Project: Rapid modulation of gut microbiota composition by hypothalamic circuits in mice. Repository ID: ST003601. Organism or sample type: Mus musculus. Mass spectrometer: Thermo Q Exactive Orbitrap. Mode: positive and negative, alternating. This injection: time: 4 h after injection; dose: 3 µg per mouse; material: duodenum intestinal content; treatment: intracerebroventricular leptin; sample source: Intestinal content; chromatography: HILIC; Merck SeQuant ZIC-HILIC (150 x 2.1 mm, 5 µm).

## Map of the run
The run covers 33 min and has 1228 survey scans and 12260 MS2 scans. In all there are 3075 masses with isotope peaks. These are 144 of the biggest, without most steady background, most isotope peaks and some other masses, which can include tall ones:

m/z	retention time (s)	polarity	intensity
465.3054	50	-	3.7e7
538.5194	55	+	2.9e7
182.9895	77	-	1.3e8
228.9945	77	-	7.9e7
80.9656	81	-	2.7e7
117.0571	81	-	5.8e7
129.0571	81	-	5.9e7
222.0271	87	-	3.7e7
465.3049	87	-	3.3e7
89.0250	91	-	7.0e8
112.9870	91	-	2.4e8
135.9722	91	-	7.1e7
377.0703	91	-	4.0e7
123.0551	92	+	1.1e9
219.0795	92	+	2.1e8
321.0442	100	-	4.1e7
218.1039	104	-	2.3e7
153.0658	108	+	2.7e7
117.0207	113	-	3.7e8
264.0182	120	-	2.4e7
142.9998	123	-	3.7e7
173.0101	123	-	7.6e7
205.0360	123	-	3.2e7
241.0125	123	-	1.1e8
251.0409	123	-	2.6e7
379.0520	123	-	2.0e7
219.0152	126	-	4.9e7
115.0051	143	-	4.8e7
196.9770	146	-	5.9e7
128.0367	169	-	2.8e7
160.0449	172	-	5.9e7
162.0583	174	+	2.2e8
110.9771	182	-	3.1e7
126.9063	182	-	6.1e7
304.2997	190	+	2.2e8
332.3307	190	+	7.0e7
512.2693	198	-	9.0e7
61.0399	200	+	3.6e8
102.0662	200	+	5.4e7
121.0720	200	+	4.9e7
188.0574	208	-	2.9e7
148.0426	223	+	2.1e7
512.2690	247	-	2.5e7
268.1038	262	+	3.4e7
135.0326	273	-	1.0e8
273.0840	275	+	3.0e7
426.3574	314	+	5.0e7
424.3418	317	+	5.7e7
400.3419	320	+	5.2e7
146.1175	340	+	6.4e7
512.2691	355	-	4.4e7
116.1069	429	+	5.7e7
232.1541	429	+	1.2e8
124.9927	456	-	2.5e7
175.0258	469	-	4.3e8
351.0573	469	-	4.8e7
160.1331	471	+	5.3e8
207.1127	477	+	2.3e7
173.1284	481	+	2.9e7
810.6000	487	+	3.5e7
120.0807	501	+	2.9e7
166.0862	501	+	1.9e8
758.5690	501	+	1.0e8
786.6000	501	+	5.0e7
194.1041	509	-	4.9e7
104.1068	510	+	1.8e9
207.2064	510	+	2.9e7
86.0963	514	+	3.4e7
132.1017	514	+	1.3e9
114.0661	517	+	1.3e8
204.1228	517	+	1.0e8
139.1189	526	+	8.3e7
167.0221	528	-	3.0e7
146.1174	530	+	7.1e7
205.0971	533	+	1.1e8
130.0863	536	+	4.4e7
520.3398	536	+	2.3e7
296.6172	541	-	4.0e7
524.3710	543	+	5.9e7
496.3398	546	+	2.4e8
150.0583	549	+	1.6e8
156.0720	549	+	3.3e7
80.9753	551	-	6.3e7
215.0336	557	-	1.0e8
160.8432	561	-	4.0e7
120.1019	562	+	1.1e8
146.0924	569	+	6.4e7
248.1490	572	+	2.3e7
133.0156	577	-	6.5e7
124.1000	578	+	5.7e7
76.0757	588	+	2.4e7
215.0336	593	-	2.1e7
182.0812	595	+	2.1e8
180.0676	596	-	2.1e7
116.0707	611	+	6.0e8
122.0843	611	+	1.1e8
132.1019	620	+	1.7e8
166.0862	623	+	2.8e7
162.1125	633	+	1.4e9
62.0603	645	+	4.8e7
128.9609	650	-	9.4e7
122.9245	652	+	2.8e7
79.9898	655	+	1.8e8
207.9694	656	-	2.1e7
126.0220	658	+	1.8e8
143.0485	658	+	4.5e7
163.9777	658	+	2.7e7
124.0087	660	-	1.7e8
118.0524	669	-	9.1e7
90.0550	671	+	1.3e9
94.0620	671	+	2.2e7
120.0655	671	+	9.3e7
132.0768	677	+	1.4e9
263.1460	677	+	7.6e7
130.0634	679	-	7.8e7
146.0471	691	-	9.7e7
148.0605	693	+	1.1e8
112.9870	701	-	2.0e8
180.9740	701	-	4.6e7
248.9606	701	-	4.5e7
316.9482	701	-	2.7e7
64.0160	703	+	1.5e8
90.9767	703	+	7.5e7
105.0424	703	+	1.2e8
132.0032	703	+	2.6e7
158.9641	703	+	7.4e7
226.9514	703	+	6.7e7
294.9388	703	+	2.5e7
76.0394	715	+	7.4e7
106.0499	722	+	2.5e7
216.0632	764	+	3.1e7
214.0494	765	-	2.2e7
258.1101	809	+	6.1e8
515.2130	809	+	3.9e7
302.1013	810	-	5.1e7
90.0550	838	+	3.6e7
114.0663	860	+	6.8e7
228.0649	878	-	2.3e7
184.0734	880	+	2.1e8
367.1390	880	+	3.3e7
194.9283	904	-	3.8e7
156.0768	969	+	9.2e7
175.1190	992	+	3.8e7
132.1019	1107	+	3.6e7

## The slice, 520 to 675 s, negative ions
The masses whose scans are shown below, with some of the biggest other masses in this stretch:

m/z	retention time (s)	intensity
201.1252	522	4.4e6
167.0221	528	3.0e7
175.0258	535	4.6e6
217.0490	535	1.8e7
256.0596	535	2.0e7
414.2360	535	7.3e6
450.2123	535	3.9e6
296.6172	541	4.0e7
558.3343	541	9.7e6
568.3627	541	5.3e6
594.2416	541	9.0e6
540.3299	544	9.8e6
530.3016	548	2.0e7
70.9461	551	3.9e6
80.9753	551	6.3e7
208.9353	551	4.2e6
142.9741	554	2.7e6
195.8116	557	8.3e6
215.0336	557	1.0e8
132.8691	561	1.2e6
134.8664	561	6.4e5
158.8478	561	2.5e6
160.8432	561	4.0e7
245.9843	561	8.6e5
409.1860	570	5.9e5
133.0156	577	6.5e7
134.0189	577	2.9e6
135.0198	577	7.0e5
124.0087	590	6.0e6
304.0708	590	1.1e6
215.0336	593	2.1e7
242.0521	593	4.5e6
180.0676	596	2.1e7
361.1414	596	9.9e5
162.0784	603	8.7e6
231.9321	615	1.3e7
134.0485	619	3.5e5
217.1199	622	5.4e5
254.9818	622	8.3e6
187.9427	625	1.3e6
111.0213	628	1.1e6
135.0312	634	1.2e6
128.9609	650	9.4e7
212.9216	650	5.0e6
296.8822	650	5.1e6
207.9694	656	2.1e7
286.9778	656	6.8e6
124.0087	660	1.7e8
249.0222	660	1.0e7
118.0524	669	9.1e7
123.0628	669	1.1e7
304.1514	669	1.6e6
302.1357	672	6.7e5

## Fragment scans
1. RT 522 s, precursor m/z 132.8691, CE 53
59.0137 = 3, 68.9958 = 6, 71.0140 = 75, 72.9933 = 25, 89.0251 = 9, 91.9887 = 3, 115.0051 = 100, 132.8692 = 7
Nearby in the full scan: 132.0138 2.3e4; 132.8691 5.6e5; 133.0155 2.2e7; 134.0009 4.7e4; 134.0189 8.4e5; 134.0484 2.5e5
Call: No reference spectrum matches. Formula: undetermined. The spectrum may be mixed.

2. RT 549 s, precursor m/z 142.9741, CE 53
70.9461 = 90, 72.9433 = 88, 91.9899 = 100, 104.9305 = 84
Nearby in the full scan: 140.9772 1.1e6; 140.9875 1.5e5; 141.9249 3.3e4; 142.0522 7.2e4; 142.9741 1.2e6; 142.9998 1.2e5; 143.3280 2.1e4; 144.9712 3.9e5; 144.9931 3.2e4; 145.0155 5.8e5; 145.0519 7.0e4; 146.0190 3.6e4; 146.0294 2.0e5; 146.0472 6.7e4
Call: Likely inorganic or metal-containing ion. (p = 0.65)

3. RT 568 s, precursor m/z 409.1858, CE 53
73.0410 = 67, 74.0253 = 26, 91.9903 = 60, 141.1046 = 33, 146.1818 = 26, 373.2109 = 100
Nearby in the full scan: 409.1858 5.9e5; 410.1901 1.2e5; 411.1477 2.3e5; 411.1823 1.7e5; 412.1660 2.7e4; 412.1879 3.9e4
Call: Tentative composition C16H30ClN4O6-. A better scan would help confirm this.

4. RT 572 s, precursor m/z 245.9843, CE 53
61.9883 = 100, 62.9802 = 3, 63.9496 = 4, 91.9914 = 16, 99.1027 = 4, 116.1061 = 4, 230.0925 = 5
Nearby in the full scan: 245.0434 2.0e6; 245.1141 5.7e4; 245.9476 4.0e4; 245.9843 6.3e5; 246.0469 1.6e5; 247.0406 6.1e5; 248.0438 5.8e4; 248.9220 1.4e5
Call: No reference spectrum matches. Candidate ion formulas, none certain: C4H9NO7PS- 0.11.

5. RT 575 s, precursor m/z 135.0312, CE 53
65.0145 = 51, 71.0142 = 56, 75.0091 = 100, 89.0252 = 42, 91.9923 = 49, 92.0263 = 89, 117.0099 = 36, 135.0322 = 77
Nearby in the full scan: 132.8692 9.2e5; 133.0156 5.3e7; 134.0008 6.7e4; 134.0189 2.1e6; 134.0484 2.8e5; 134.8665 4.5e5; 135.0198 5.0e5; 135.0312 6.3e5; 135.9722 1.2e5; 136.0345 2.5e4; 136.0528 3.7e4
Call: The ion is C5H3N4O-. The spectrum may be mixed.

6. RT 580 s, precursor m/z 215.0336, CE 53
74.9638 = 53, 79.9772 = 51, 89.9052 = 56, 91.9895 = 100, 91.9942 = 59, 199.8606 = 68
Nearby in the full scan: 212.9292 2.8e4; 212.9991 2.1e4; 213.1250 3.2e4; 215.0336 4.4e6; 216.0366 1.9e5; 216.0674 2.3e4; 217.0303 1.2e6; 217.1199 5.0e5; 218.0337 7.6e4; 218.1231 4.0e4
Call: Likely inorganic or metal-containing ion. (p = 0.65)

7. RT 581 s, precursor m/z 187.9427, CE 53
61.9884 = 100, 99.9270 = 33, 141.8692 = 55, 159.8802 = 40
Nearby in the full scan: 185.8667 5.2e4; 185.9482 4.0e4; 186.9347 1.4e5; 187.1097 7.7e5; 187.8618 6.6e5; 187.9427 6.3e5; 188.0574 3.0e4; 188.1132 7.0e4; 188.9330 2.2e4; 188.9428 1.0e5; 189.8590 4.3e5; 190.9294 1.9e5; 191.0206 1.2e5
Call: Likely inorganic or metal-containing ion. A better scan would help confirm this. (p = 0.78) The spectrum may be mixed.

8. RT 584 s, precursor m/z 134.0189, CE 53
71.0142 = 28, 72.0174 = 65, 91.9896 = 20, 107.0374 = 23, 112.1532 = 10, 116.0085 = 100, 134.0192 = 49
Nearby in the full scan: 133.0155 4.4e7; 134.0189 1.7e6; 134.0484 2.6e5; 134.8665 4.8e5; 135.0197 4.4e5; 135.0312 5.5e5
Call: Tentative composition C5HN4O-. What was isolated is the M+1 isotope of that ion.

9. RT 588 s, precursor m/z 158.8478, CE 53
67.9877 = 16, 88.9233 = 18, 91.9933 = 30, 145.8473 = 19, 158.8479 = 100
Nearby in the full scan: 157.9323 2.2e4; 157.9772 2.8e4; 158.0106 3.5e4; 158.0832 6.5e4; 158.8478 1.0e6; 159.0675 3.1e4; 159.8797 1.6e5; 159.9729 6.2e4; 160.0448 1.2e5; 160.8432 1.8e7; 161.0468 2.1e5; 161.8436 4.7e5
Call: Likely inorganic or metal-containing ion. (p = 0.65)

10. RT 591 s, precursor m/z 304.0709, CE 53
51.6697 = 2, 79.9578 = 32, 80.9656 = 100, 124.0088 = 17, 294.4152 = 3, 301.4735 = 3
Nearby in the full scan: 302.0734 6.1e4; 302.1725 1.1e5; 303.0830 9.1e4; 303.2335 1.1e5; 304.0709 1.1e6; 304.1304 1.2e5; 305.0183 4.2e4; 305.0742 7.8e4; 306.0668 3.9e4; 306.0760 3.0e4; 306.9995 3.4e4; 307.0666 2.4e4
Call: Probably not a sample metabolite as such: calcium adduct ion, CaC10H18NO7-. (p = 0.55)

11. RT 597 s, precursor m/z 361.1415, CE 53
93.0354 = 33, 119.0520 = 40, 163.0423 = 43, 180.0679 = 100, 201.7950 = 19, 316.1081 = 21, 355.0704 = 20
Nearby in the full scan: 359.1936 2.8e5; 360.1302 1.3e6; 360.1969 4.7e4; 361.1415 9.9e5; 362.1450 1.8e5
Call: The ion is C18H21N2O6-.

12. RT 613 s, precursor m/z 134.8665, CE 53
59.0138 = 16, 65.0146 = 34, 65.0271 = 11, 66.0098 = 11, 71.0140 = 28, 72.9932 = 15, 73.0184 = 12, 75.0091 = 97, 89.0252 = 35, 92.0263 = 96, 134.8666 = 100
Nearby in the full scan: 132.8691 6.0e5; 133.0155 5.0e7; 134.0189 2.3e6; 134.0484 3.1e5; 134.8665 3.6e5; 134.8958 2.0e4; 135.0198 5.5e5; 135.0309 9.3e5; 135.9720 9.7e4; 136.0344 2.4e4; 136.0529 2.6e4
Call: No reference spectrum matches. Formula: undetermined. The spectrum may be mixed.

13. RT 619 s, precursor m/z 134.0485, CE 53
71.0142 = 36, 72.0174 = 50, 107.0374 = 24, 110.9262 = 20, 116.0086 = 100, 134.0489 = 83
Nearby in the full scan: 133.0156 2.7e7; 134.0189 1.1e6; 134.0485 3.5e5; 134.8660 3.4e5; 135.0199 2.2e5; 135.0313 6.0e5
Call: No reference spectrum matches. Formula: undetermined. The spectrum may be mixed.

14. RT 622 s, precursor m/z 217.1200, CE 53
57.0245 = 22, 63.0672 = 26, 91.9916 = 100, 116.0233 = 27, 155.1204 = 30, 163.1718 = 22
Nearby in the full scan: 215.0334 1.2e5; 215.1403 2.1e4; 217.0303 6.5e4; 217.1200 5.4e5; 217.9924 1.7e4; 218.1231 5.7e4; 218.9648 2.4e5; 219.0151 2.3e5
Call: Tentative composition C9H17N2O4-. A better scan would help confirm this.

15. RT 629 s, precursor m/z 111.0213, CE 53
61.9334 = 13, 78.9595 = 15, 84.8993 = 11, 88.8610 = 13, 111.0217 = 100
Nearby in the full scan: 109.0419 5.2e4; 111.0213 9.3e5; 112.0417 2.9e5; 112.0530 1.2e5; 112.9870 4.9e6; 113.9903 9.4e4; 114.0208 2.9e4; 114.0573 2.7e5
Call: Likely inorganic or metal-containing ion. (p = 0.65)

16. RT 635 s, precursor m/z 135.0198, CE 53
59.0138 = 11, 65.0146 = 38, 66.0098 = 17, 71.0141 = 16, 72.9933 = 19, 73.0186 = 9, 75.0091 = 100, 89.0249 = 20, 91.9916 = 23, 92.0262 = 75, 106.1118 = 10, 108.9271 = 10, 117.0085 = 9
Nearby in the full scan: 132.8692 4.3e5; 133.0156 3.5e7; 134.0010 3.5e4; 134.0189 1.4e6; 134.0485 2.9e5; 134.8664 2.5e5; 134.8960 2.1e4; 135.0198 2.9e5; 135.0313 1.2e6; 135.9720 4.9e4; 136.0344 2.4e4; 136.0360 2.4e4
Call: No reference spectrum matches. Formula: undetermined. Small ions: 89.0249 C3H5O3-, 71.0141 C3H3O2-. Often a marker: 89.0249 (lactate); isomers are possible. The spectrum may be mixed.

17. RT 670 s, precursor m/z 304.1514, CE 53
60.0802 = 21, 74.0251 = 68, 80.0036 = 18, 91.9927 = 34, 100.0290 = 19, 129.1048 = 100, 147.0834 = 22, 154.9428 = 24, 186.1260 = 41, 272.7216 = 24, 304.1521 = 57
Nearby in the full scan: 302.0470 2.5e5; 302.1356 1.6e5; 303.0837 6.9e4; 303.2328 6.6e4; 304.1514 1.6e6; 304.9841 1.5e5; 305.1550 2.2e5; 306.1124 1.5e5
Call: The ion is C12H22N3O6-. A better scan would help confirm this.

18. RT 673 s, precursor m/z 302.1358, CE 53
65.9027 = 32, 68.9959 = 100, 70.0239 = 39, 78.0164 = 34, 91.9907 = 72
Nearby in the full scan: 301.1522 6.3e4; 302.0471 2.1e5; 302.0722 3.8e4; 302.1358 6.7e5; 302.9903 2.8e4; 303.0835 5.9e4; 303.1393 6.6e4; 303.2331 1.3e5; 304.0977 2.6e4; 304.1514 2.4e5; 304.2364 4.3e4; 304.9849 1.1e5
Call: The ion is C12H20N3O6-. A better scan would help confirm this. Much of the strong signal is not assigned to this ion.

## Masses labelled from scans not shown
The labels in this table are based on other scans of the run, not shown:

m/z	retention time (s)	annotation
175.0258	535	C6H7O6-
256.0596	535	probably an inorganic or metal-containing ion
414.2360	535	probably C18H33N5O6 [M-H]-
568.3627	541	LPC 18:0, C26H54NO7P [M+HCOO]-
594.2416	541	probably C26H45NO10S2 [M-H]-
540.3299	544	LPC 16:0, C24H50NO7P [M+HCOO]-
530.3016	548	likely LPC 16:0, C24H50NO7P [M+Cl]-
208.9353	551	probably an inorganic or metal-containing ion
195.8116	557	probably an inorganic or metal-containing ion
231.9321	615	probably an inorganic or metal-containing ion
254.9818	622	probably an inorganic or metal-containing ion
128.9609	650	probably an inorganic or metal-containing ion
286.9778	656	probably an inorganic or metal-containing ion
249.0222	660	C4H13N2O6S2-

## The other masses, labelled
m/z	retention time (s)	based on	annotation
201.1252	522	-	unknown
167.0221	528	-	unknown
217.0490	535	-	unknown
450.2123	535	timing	probably [M+Cl]- of the molecule that gives 414.2360 (C18H33N5O6)
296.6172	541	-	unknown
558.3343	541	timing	probably [M+Cl]- of the molecule that gives 568.3627 (LPC 18:0)
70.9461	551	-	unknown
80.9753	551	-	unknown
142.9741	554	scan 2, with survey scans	probably an isotope peak of 140.9771
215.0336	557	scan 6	probably an inorganic or metal-containing ion
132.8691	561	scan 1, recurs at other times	unknown (perhaps background, or a peak's tail)
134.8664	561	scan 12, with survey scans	probably an isotope peak of 132.8691
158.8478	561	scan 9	probably an inorganic or metal-containing ion
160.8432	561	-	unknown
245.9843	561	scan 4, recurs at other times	unknown (perhaps background, or a peak's tail)
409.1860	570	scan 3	tentatively C16H30ClN4O6-
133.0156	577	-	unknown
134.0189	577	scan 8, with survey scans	probably an isotope peak of 133.0156
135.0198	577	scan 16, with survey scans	probably an isotope peak of 133.0156
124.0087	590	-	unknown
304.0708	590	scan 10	probably a calcium adduct ion
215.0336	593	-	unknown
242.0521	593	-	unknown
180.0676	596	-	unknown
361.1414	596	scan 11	probably C18H21N2O6-
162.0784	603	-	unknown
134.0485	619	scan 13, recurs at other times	unknown (perhaps background, or a peak's tail)
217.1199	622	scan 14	tentatively C9H17N2O4-
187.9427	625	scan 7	probably an inorganic or metal-containing ion
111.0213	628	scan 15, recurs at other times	probably an inorganic or metal-containing ion (perhaps background, or a peak's tail)
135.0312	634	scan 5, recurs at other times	probably C5H3N4O- (the spectrum may be mixed) (perhaps background, or a peak's tail)
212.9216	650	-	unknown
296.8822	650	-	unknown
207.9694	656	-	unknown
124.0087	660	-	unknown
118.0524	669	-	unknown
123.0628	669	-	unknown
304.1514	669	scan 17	probably C12H22N3O6-
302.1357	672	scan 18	probably C12H20N3O6- (the spectrum may be mixed)

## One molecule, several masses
- At 535 s, 2 masses probably come from one molecule, C18H33N5O6: 414.2360 [M-H]- and 450.2123 [M+Cl]-.
- At 541 s, 2 masses probably come from one molecule, LPC 18:0 (C26H54NO7P): 568.3627 [M+HCOO]- and 558.3343 [M+Cl]-.